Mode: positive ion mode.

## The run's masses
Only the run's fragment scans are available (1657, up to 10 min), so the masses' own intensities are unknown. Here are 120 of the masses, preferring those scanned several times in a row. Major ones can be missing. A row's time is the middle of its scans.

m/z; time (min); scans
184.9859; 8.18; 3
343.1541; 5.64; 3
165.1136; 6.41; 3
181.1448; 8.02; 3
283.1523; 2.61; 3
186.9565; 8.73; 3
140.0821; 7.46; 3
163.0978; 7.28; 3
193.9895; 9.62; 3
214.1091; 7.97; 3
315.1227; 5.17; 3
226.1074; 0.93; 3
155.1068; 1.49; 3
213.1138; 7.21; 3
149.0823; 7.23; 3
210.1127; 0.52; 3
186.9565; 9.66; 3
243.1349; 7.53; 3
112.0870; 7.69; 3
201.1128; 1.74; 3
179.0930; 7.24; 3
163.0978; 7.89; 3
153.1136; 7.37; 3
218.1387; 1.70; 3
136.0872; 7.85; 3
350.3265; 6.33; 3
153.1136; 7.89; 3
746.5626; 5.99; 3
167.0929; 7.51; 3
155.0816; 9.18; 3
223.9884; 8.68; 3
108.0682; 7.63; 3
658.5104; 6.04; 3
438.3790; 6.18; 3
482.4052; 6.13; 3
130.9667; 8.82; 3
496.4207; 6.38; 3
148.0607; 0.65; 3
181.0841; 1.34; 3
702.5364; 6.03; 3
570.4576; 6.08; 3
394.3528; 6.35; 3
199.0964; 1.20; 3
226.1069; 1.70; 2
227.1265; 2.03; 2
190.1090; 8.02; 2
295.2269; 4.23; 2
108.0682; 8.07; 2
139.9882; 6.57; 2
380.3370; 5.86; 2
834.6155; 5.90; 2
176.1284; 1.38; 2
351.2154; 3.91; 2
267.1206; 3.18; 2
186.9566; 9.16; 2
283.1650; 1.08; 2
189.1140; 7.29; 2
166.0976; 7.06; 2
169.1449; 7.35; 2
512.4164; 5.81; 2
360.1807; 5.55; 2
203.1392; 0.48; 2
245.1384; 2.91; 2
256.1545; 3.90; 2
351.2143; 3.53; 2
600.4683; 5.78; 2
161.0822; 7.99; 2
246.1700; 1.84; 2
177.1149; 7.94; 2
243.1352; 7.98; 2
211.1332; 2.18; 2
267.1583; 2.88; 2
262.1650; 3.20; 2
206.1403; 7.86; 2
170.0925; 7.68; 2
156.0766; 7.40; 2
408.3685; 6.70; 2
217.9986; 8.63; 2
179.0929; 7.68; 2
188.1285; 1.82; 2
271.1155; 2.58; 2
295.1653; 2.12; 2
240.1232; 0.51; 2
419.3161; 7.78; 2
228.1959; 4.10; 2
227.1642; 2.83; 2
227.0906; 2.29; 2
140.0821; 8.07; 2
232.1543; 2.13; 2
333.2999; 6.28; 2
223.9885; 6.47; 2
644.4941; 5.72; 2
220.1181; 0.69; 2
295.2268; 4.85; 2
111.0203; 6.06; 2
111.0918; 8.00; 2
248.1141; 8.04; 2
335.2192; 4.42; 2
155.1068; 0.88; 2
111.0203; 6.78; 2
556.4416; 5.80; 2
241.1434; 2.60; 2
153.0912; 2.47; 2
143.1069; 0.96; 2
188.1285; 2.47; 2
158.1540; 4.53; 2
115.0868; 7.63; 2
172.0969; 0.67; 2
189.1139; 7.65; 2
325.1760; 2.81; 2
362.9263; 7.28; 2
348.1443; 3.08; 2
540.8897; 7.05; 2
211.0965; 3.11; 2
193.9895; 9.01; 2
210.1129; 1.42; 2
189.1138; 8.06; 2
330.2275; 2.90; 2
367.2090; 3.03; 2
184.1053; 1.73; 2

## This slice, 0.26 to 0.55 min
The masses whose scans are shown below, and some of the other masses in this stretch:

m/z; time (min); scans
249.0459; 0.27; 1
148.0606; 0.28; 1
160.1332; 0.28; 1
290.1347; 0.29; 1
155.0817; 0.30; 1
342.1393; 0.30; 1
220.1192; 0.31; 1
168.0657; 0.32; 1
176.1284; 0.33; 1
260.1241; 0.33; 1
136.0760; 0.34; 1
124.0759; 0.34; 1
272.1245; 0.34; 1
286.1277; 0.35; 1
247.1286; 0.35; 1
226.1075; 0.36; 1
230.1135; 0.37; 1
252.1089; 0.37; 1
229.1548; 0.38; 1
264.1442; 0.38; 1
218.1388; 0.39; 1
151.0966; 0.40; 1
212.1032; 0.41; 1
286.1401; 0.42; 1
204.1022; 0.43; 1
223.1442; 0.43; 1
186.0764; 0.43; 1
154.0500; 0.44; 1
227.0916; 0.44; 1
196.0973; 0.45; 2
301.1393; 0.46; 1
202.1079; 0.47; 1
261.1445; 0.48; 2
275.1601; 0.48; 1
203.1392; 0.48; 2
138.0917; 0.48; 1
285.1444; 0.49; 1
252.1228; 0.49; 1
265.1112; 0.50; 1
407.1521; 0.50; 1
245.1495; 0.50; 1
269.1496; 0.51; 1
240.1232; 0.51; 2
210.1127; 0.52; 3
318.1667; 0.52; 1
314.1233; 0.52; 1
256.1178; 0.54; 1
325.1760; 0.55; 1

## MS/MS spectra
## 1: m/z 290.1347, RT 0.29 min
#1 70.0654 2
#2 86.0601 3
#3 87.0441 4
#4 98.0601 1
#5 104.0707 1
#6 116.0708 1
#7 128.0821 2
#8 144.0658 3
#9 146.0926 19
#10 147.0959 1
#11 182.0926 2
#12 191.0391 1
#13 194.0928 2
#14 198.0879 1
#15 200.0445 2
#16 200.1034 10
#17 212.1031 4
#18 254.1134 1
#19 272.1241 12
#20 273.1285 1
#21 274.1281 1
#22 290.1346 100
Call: Tentative composition C11H20N3O6+.
Peak assignments:
- 290.1346 precursor
- 272.1241 C11H18N3O5+ loss of H2O
- 254.1134 C11H16N3O4+ loss of 2 H2O
- 212.1031 C9H14N3O3+ loss of C2H6O3
- 200.1034 C8H14N3O3+ loss of C3H6O3
- 198.0879 C8H12N3O3+ loss of C3H8O3
- 194.0928 C9H12N3O2+
- 182.0926 C8H12N3O2+
- 146.0926 C5H12N3O2+
- 144.0658 C6H10NO3+
- 128.0821 C5H10N3O+
- 116.0708 C5H10NO2+
- 104.0707 C4H10NO2+
- 98.0601 C5H8NO+
- 87.0441 C4H7O2+
- 86.0601 C4H8NO+
- 70.0654 C4H8N+

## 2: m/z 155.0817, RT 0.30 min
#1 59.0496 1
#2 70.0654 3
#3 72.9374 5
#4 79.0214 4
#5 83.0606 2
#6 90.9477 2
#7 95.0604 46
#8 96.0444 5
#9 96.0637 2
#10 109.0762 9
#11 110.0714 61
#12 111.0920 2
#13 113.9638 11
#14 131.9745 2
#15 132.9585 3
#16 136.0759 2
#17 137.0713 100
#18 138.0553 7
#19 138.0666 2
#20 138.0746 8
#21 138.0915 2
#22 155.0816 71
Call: Ion C7H11N2O2+, likely [M+H]+ of C7H10N2O2; structure open.
Candidates for C7H10N2O2 [M+H]+, with the chance of each:
- 3-(1-methylimidazol-4-yl)propanoic acid, Cn1cnc(CCC(=O)O)c1 0.13
- not listed 0.87
Peak assignments:
- 155.0816 precursor
- 138.0553 C7H8NO2+ loss of NH3
- 137.0713 C7H9N2O+ loss of H2O
- 109.0762 C6H9N2+ loss of CH2O2
- 96.0444 C5H6NO+ loss of C2H5NO
- 95.0604 C5H7N2+ loss of C2H4O2

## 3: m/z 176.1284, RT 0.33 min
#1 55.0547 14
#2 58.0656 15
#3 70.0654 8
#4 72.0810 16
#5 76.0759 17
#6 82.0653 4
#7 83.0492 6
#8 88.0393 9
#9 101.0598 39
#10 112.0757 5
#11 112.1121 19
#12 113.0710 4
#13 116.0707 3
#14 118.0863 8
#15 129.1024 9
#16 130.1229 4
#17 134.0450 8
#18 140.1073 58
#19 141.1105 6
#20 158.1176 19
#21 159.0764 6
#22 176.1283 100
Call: Ion C8H18NO3+, likely [M+H]+ of C8H17NO3; structure open.
Candidates for C8H17NO3 [M+H]+, with the chance of each:
- 5-(2-hydroxypropylamino)pentanoic acid, CC(O)CNCCCCC(=O)O 0.33
- 5-(1-hydroxypropan-2-ylamino)pentanoic acid, CC(CO)NCCCCC(=O)O 0.06
- not listed 0.61
Peak assignments:
- 176.1283 precursor
- 158.1176 C8H16NO2+ loss of H2O
- 140.1073 C8H14NO+ loss of 2 H2O
- 130.1229 C7H16NO+ loss of CH2O2
- 118.0863 C5H12NO2+ loss of C3H6O
- 116.0707 C5H10NO2+ loss of C3H8O
- 112.1121 C7H14N+ loss of CH2O2 + H2O
- 112.0757 C6H10NO+
- 101.0598 C5H9O2+ loss of C3H9NO
- 88.0393 C3H6NO2+ loss of C5H12O
- 83.0492 C5H7O+
- 82.0653 C5H8N+
- 76.0759 C3H10NO+
- 72.0810 C4H10N+
- 70.0654 C4H8N+
- 58.0656 C3H8N+
- 55.0547 C4H7+

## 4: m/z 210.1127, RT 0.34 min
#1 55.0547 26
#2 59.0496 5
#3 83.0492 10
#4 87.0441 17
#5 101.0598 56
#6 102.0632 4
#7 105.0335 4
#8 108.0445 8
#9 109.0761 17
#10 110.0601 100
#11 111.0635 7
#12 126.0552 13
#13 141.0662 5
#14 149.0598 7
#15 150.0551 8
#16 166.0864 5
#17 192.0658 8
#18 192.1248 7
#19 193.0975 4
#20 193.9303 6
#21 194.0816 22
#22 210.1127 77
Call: Ion C11H16NO3+, likely [M+H]+ of C11H15NO3; structure open.
Peak assignments:
- 210.1127 precursor
- 194.0816 C10H12NO3+ loss of CH4
- 166.0864 C9H12NO2+ loss of C2H4O
- 150.0551 C8H8NO2+ loss of C3H8O
- 149.0598 C9H9O2+ loss of C2H7NO
- 126.0552 C6H8NO2+ loss of C5H8O
- 110.0601 C6H8NO+
- 108.0445 C6H6NO+
- 101.0598 C5H9O2+
- 87.0441 C4H7O2+
- 83.0492 C5H7O+
- 59.0496 C3H7O+
- 55.0547 C4H7+

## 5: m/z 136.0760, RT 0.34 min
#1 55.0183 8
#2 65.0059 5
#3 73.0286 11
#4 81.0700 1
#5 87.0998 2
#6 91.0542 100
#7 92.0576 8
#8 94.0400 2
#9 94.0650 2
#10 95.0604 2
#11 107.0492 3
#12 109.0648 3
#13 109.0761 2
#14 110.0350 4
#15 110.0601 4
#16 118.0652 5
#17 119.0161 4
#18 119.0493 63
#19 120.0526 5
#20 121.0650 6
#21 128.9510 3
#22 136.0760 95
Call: Ion formula C8H10NO+; adduct and structure open. May be an in-source fragment.
Peak assignments:
- 136.0760 precursor
- 119.0493 C8H7O+ loss of NH3
- 118.0652 C8H8N+ loss of H2O
- 91.0542 C7H7+ loss of CH3NO
- 55.0183 C3H3O+ loss of C5H7N

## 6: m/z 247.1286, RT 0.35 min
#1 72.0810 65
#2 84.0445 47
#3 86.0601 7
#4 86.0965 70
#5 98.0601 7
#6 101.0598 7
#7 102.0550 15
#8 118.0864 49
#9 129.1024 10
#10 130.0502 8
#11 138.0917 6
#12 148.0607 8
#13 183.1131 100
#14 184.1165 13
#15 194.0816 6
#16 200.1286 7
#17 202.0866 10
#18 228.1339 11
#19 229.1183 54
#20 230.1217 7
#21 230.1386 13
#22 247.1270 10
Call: Ion C10H19N2O5+, likely [M+H]+ of C10H18N2O5; structure open.
Candidates for C10H18N2O5 [M+H]+, with the chance of each:
- H-glu-val-oh, CC(C)C(NC(=O)C(N)CCC(=O)O)C(=O)O 0.49
- gamma-glutamylvaline, CC(C)C(NC(=O)CCC(N)C(=O)O)C(=O)O 0.09
- not listed 0.42
Peak assignments:
- 247.1270 precursor
- 229.1183 C10H17N2O4+ loss of H2O
- 194.0816 C10H12NO3+ loss of 2 H2O + NH3
- 183.1131 C9H15N2O2+ loss of CH2O2 + H2O
- 148.0607 C5H10NO4+ loss of C5H9NO
- 138.0917 C8H12NO+
- 130.0502 C5H8NO3+
- 129.1024 C6H13N2O+
- 118.0864 C5H12NO2+
- 102.0550 C4H8NO2+
- 101.0598 C5H9O2+
- 98.0601 C5H8NO+
- 86.0965 C5H12N+
- 86.0601 C4H8NO+
- 84.0445 C4H6NO+
- 72.0810 C4H10N+

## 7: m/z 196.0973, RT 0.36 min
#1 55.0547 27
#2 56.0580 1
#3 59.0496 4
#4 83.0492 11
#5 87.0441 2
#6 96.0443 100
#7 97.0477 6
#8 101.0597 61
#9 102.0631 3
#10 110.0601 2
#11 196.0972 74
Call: Ion formula C10H14NO3+; adduct and structure open.
Candidates for C10H13NO3 [M+H]+, with the chance of each:
- 5-(4-oxo-1-pyridinyl)pentanoic acid, O=C(O)CCCCn1ccc(=O)cc1 0.14
- O=C([O-])CCCC[n+]1cccc(O)c1 (in silico) 0.03
- not listed 0.83
Peak assignments:
- 196.0972 precursor
- 101.0597 C5H9O2+ loss of C5H5NO
- 96.0443 C5H6NO+
- 83.0492 C5H7O+
- 59.0496 C3H7O+
- 55.0547 C4H7+

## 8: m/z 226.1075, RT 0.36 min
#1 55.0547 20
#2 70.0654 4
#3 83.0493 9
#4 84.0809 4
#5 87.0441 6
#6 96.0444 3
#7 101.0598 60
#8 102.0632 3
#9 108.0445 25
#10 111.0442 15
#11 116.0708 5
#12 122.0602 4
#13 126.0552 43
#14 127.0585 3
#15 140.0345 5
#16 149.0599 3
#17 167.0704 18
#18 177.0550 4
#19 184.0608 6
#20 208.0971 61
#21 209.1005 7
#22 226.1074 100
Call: Ion C11H16NO4+, likely [M+H]+ of C11H15NO4; structure open.
Peak assignments:
- 226.1074 precursor
- 208.0971 C11H14NO3+ loss of H2O
- 184.0608 C8H10NO4+ loss of C3H6
- 177.0550 C10H9O3+
- 167.0704 C9H11O3+ loss of C2H5NO
- 149.0599 C9H9O2+ loss of C2H7NO2
- 140.0345 C6H6NO3+ loss of C5H10O
- 126.0552 C6H8NO2+
- 122.0602 C7H8NO+
- 116.0708 C5H10NO2+
- 111.0442 C6H7O2+
- 108.0445 C6H6NO+
- 101.0598 C5H9O2+
- 96.0444 C5H6NO+
- 87.0441 C4H7O2+
- 84.0809 C5H10N+
- 83.0493 C5H7O+
- 70.0654 C4H8N+
- 55.0547 C4H7+

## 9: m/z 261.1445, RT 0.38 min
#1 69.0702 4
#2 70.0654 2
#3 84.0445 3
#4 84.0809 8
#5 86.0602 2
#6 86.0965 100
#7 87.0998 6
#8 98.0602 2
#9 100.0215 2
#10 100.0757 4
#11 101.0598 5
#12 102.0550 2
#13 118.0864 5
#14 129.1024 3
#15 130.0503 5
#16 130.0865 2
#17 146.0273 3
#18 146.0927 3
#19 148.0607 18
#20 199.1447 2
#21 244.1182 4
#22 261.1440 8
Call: C11H20N2O5, [M+H]+: Leu-Glu or an isomer (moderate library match). CC(C)CC(N)C(=O)NC(CCC(=O)O)C(=O)O.
Peak assignments:
- 261.1440 precursor
- 148.0607 C5H10NO4+
- 130.0865 C6H12NO2+
- 130.0503 C5H8NO3+
- 129.1024 C6H13N2O+
- 118.0864 C5H12NO2+
- 102.0550 C4H8NO2+
- 100.0757 C5H10NO+
- 86.0965 C5H12N+
- 84.0809 C5H10N+
- 84.0445 C4H6NO+
- 70.0654 C4H8N+
- 69.0702 C5H9+

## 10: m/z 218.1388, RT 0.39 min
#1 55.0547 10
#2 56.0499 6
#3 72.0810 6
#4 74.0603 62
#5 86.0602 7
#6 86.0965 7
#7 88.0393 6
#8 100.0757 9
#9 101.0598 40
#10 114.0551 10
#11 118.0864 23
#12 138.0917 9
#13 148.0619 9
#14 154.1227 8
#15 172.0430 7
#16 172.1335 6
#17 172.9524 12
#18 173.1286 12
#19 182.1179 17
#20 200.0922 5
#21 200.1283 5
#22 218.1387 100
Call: Ion formula C10H20NO4+; adduct and structure open.
Peak assignments:
- 218.1387 precursor
- 200.1283 C10H18NO3+ loss of H2O
- 182.1179 C10H16NO2+ loss of 2 H2O
- 172.1335 C9H18NO2+ loss of CH2O2
- 154.1227 C9H16NO+ loss of CH2O2 + H2O
- 138.0917 C8H12NO+
- 118.0864 C5H12NO2+
- 114.0551 C5H8NO2+
- 101.0598 C5H9O2+
- 100.0757 C5H10NO+
- 88.0393 C3H6NO2+
- 86.0965 C5H12N+
- 86.0602 C4H8NO+
- 74.0603 C3H8NO+
- 72.0810 C4H10N+
- 56.0499 C3H6N+
- 55.0547 C4H7+

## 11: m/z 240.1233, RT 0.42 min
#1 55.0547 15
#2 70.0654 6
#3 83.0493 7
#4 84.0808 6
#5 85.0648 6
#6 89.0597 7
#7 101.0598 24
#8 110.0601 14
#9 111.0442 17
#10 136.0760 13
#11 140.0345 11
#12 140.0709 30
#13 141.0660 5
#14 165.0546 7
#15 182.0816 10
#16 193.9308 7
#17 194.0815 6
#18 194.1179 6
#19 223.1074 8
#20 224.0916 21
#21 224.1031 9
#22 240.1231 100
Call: Ion C12H18NO4+, likely [M+H]+ of C12H17NO4; structure open.
Peak assignments:
- 240.1231 precursor
- 224.0916 C11H14NO4+ loss of CH4
- 194.1179 C11H16NO2+ loss of CH2O2
- 194.0815 C10H12NO3+ loss of C2H6O
- 182.0816 C9H12NO3+ loss of C3H6O
- 165.0546 C9H9O3+ loss of C3H9NO
- 140.0709 C7H10NO2+
- 140.0345 C6H6NO3+
- 136.0760 C8H10NO+
- 111.0442 C6H7O2+
- 110.0601 C6H8NO+
- 101.0598 C5H9O2+
- 89.0597 C4H9O2+
- 85.0648 C5H9O+
- 84.0808 C5H10N+
- 83.0493 C5H7O+
- 70.0654 C4H8N+
- 55.0547 C4H7+

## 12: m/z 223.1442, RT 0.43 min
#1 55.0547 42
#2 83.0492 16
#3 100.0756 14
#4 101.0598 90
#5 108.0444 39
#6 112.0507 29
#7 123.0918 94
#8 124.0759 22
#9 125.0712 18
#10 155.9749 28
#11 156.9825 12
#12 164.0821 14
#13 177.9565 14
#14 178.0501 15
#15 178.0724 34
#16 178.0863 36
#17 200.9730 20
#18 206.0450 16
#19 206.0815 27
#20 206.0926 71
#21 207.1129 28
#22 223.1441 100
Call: Ion formula C12H19N2O2+; adduct and structure open.
Peak assignments:
- 223.1441 precursor
- 207.1129 C11H15N2O2+ loss of CH4
- 178.0863 C10H12NO2+ loss of C2H7N
- 125.0712 C6H9N2O+ loss of C6H10O
- 124.0759 C7H10NO+ loss of C5H9NO
- 123.0918 C7H11N2+
- 108.0444 C6H6NO+
- 101.0598 C5H9O2+
- 100.0756 C5H10NO+
- 83.0492 C5H7O+
- 55.0547 C4H7+

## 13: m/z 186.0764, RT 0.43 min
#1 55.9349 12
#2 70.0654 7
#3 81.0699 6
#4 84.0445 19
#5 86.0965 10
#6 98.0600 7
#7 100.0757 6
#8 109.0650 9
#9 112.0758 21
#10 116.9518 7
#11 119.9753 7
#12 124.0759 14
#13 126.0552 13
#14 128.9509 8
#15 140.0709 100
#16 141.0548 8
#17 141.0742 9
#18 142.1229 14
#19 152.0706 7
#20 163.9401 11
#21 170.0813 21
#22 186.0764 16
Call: Ion formula C8H12NO4+; adduct and structure open.
Candidates for C8H11NO4 [M+H]+, with the chance of each:
- 1-(2-oxopropanoyl)pyrrolidine-2-carboxylic acid, CC(=O)C(=O)N1CCCC1C(=O)O 0.23
- not listed 0.77
Peak assignments:
- 186.0764 precursor
- 141.0548 C7H9O3+ loss of CH3NO
- 140.0709 C7H10NO2+ loss of CH2O2
- 126.0552 C6H8NO2+ loss of C2H4O2
- 124.0759 C7H10NO+ loss of CH2O3
- 112.0758 C6H10NO+ loss of C2H2O3
- 109.0650 C7H9O+ loss of CH3NO3
- 100.0757 C5H10NO+ loss of C3H2O3
- 98.0600 C5H8NO+ loss of C3H4O3
- 86.0965 C5H12N+ loss of C3O4
- 84.0445 C4H6NO+
- 81.0699 C6H9+
- 70.0654 C4H8N+

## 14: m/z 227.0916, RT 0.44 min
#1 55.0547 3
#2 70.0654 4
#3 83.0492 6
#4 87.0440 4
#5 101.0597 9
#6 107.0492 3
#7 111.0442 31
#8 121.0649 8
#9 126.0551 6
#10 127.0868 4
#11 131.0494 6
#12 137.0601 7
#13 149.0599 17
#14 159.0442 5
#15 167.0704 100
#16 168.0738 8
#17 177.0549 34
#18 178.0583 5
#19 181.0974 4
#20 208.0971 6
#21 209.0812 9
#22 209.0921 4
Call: Ion C11H15O5+, likely [M+H]+ of C11H14O5; structure open.
Peak assignments:
- 209.0812 C11H13O4+ loss of H2O
- 177.0549 C10H9O3+
- 167.0704 C9H11O3+ loss of C2H4O2
- 159.0442 C10H7O2+
- 149.0599 C9H9O2+ loss of C2H6O3
- 137.0601 C8H9O2+ loss of C3H6O3
- 131.0494 C9H7O+
- 121.0649 C8H9O+
- 111.0442 C6H7O2+
- 101.0597 C5H9O2+
- 87.0440 C4H7O2+
- 83.0492 C5H7O+

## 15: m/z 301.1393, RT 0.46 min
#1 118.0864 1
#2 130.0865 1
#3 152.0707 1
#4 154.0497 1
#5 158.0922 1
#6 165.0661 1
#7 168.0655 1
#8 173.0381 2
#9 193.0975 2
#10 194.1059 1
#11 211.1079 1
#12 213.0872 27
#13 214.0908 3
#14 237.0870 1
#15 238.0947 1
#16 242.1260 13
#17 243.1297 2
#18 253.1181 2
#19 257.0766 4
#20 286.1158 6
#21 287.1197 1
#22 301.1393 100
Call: Ion C13H21N2O6+, likely [M+H]+ of C13H20N2O6; structure open.
Candidates for C13H20N2O6 [M+H]+, with the chance of each:
- COC1=C(NC=CCO)CC(O)(CO)CC1=NCC(=O)O (in silico) 0.08
- CC=CNC1=C(OC)C(=NCC(=O)O)C(O)C(O)(CO)C1 (in silico) 0.03
- not listed 0.89
Peak assignments:
- 301.1393 precursor
- 286.1158 C12H18N2O6+•
- 257.0766 C10H13N2O6+ loss of C3H8
- 253.1181 C12H17N2O4+ loss of CH4O2
- 242.1260 C11H18N2O4+•
- 237.0870 C11H13N2O4+
- 213.0872 C9H13N2O4+ loss of C4H8O2
- 211.1079 C10H15N2O3+ loss of C3H6O3
- 193.0975 C10H13N2O2+
- 154.0497 C7H8NO3+
- 130.0865 C6H12NO2+

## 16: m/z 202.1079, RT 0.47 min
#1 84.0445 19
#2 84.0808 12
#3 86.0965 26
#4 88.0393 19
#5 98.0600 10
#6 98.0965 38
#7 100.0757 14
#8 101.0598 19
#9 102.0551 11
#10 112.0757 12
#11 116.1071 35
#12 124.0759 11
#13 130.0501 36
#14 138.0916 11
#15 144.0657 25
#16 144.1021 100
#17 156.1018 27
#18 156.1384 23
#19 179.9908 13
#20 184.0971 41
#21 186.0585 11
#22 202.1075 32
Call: Ion formula C9H16NO4+; adduct and structure open.
Peak assignments:
- 202.1075 precursor
- 184.0971 C9H14NO3+ loss of H2O
- 156.1018 C8H14NO2+ loss of CH2O2
- 144.1021 C7H14NO2+ loss of C2H2O2
- 144.0657 C6H10NO3+ loss of C3H6O
- 138.0916 C8H12NO+ loss of CH2O2 + H2O
- 130.0501 C5H8NO3+ loss of C4H8O
- 124.0759 C7H10NO+ loss of C2H6O3
- 116.1071 C6H14NO+ loss of C3H2O3
- 112.0757 C6H10NO+ loss of C3H6O3
- 102.0551 C4H8NO2+
- 101.0598 C5H9O2+
- 100.0757 C5H10NO+
- 98.0965 C6H12N+
- 98.0600 C5H8NO+
- 88.0393 C3H6NO2+
- 86.0965 C5H12N+
- 84.0808 C5H10N+
- 84.0445 C4H6NO+

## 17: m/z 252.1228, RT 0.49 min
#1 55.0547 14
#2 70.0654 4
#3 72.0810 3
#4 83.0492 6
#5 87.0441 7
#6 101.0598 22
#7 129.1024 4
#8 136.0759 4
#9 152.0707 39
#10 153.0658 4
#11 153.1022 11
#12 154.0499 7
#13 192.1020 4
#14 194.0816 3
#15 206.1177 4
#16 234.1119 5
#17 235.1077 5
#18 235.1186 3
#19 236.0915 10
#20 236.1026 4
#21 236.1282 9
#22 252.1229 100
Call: Ion formula C13H18NO4+; adduct and structure open.
Peak assignments:
- 252.1229 precursor
- 236.0915 C12H14NO4+ loss of CH4
- 234.1119 C13H16NO3+ loss of H2O
- 206.1177 C12H16NO2+ loss of CH2O2
- 194.0816 C10H12NO3+ loss of C3H6O
- 192.1020 C11H14NO2+ loss of C2H4O2
- 154.0499 C7H8NO3+ loss of C6H10O
- 152.0707 C8H10NO2+
- 136.0759 C8H10NO+
- 101.0598 C5H9O2+
- 87.0441 C4H7O2+
- 83.0492 C5H7O+
- 72.0810 C4H10N+
- 70.0654 C4H8N+
- 55.0547 C4H7+

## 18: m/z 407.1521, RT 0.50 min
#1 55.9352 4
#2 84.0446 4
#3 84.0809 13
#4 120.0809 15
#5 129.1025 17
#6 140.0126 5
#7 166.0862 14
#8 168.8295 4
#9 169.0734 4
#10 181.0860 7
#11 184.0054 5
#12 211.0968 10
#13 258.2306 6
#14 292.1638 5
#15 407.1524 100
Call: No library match. No formula scored well. Low-mass fragments fit 129.1025 C6H13N2O+, 120.0809 C8H10N+, 84.0809 C5H10N+, 84.0446 C4H6NO+.

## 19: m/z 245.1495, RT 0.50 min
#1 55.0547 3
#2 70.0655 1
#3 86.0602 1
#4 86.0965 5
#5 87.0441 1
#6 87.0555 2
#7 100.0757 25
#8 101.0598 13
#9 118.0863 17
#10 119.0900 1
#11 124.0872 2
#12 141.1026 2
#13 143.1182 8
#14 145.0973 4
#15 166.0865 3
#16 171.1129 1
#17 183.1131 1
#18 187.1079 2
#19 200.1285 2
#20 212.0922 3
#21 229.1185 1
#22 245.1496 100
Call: Ion formula C11H21N2O4+; adduct and structure open.
Peak assignments:
- 245.1496 precursor
- 229.1185 C10H17N2O4+ loss of CH4
- 200.1285 C10H18NO3+ loss of CH3NO
- 187.1079 C8H15N2O3+ loss of C3H6O
- 183.1131 C9H15N2O2+ loss of C2H6O2
- 171.1129 C8H15N2O2+ loss of C3H6O2
- 166.0865 C9H12NO2+
- 145.0973 C6H13N2O2+
- 143.1182 C7H15N2O+
- 141.1026 C7H13N2O+
- 118.0863 C5H12NO2+
- 101.0598 C5H9O2+
- 100.0757 C5H10NO+
- 87.0555 C3H7N2O+
- 87.0441 C4H7O2+
- 86.0965 C5H12N+
- 86.0602 C4H8NO+
- 70.0655 C4H8N+
- 55.0547 C4H7+

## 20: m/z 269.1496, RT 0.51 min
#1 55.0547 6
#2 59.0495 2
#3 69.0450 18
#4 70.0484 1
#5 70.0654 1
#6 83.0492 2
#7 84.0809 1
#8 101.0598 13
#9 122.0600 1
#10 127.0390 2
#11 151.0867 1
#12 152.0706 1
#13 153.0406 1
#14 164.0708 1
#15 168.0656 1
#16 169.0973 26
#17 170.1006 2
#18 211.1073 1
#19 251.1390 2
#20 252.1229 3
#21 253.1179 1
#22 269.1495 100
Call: Tentative composition C13H21N2O4+.
Candidates for C13H21N2O4 [M]+, with the chance of each:
- O=C(O)CCCCn1cc[n+](CCCCC(=O)O)c1 (in silico) 0.17
- not listed 0.83
Peak assignments:
- 269.1495 precursor
- 252.1229 C13H18NO4+ loss of NH3
- 251.1390 C13H19N2O3+ loss of H2O
- 169.0973 C8H13N2O2+
- 168.0656 C8H10NO3+
- 152.0706 C8H10NO2+
- 127.0390 C6H7O3+
- 101.0598 C5H9O2+
- 83.0492 C5H7O+
- 70.0654 C4H8N+
- 69.0450 C3H5N2+
- 59.0495 C3H7O+
- 55.0547 C4H7+

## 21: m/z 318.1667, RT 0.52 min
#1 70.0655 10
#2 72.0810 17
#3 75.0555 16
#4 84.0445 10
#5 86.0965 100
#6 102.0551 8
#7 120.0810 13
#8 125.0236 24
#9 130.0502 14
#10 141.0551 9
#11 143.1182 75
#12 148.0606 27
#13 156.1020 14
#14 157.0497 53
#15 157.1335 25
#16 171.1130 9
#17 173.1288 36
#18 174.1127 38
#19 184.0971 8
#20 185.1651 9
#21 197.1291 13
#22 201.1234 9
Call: Ion C13H24N3O6+, likely [M+H]+ of C13H23N3O6; structure open.
Peak assignments:
- 201.1234 C9H17N2O3+
- 197.1291 C10H17N2O2+
- 185.1651 C10H21N2O+
- 184.0971 C9H14NO3+
- 174.1127 C8H16NO3+
- 173.1288 C8H17N2O2+
- 171.1130 C8H15N2O2+
- 157.1335 C8H17N2O+
- 157.0497 C7H9O4+
- 156.1020 C8H14NO2+
- 148.0606 C5H10NO4+
- 143.1182 C7H15N2O+
- 141.0551 C7H9O3+
- 130.0502 C5H8NO3+
- 125.0236 C6H5O3+
- 120.0810 C8H10N+
- 102.0551 C4H8NO2+
- 86.0965 C5H12N+
- 84.0445 C4H6NO+
- 75.0555 C2H7N2O+
- 72.0810 C4H10N+
- 70.0655 C4H8N+

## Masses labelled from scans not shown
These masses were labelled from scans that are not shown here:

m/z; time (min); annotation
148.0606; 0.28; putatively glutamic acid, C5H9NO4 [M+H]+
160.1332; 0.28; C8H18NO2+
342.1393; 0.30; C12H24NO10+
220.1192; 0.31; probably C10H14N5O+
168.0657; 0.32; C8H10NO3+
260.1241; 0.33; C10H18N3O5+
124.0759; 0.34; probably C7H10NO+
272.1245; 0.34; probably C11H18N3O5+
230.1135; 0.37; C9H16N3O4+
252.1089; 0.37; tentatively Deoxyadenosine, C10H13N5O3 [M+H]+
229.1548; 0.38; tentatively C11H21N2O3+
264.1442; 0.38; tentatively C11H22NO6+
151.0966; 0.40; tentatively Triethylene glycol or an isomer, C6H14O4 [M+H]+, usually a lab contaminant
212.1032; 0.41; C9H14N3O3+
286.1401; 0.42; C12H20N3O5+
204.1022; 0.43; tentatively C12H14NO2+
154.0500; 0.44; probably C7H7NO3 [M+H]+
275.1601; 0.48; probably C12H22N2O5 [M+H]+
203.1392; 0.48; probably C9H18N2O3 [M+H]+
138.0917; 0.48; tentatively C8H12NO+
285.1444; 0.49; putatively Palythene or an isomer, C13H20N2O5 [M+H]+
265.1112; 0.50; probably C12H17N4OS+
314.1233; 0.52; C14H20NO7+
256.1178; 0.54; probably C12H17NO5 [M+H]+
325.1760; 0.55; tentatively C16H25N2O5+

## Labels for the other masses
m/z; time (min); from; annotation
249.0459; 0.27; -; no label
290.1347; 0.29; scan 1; tentatively C11H20N3O6+
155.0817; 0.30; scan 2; probably C7H10N2O2 [M+H]+
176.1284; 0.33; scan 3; probably C8H17NO3 [M+H]+
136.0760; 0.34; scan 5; C8H10NO+
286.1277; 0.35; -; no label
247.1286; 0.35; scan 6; probably C10H18N2O5 [M+H]+
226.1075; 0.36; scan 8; probably C11H15NO4 [M+H]+
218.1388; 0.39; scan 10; C10H20NO4+
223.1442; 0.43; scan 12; C12H19N2O2+
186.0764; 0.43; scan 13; C8H12NO4+
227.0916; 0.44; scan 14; probably C11H14O5 [M+H]+
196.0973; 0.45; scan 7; C10H14NO3+
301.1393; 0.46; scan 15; probably C13H20N2O6 [M+H]+
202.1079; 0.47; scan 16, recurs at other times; C9H16NO4+ (perhaps background, or a peak's tail)
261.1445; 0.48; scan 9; tentatively Leu-Glu or an isomer, C11H20N2O5 [M+H]+
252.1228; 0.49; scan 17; C13H18NO4+
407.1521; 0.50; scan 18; no label
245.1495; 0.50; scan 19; C11H21N2O4+
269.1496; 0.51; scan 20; tentatively C13H21N2O4+
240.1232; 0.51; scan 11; probably C12H17NO4 [M+H]+
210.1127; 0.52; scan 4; probably C11H15NO3 [M+H]+
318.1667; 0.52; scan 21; probably C13H23N3O6 [M+H]+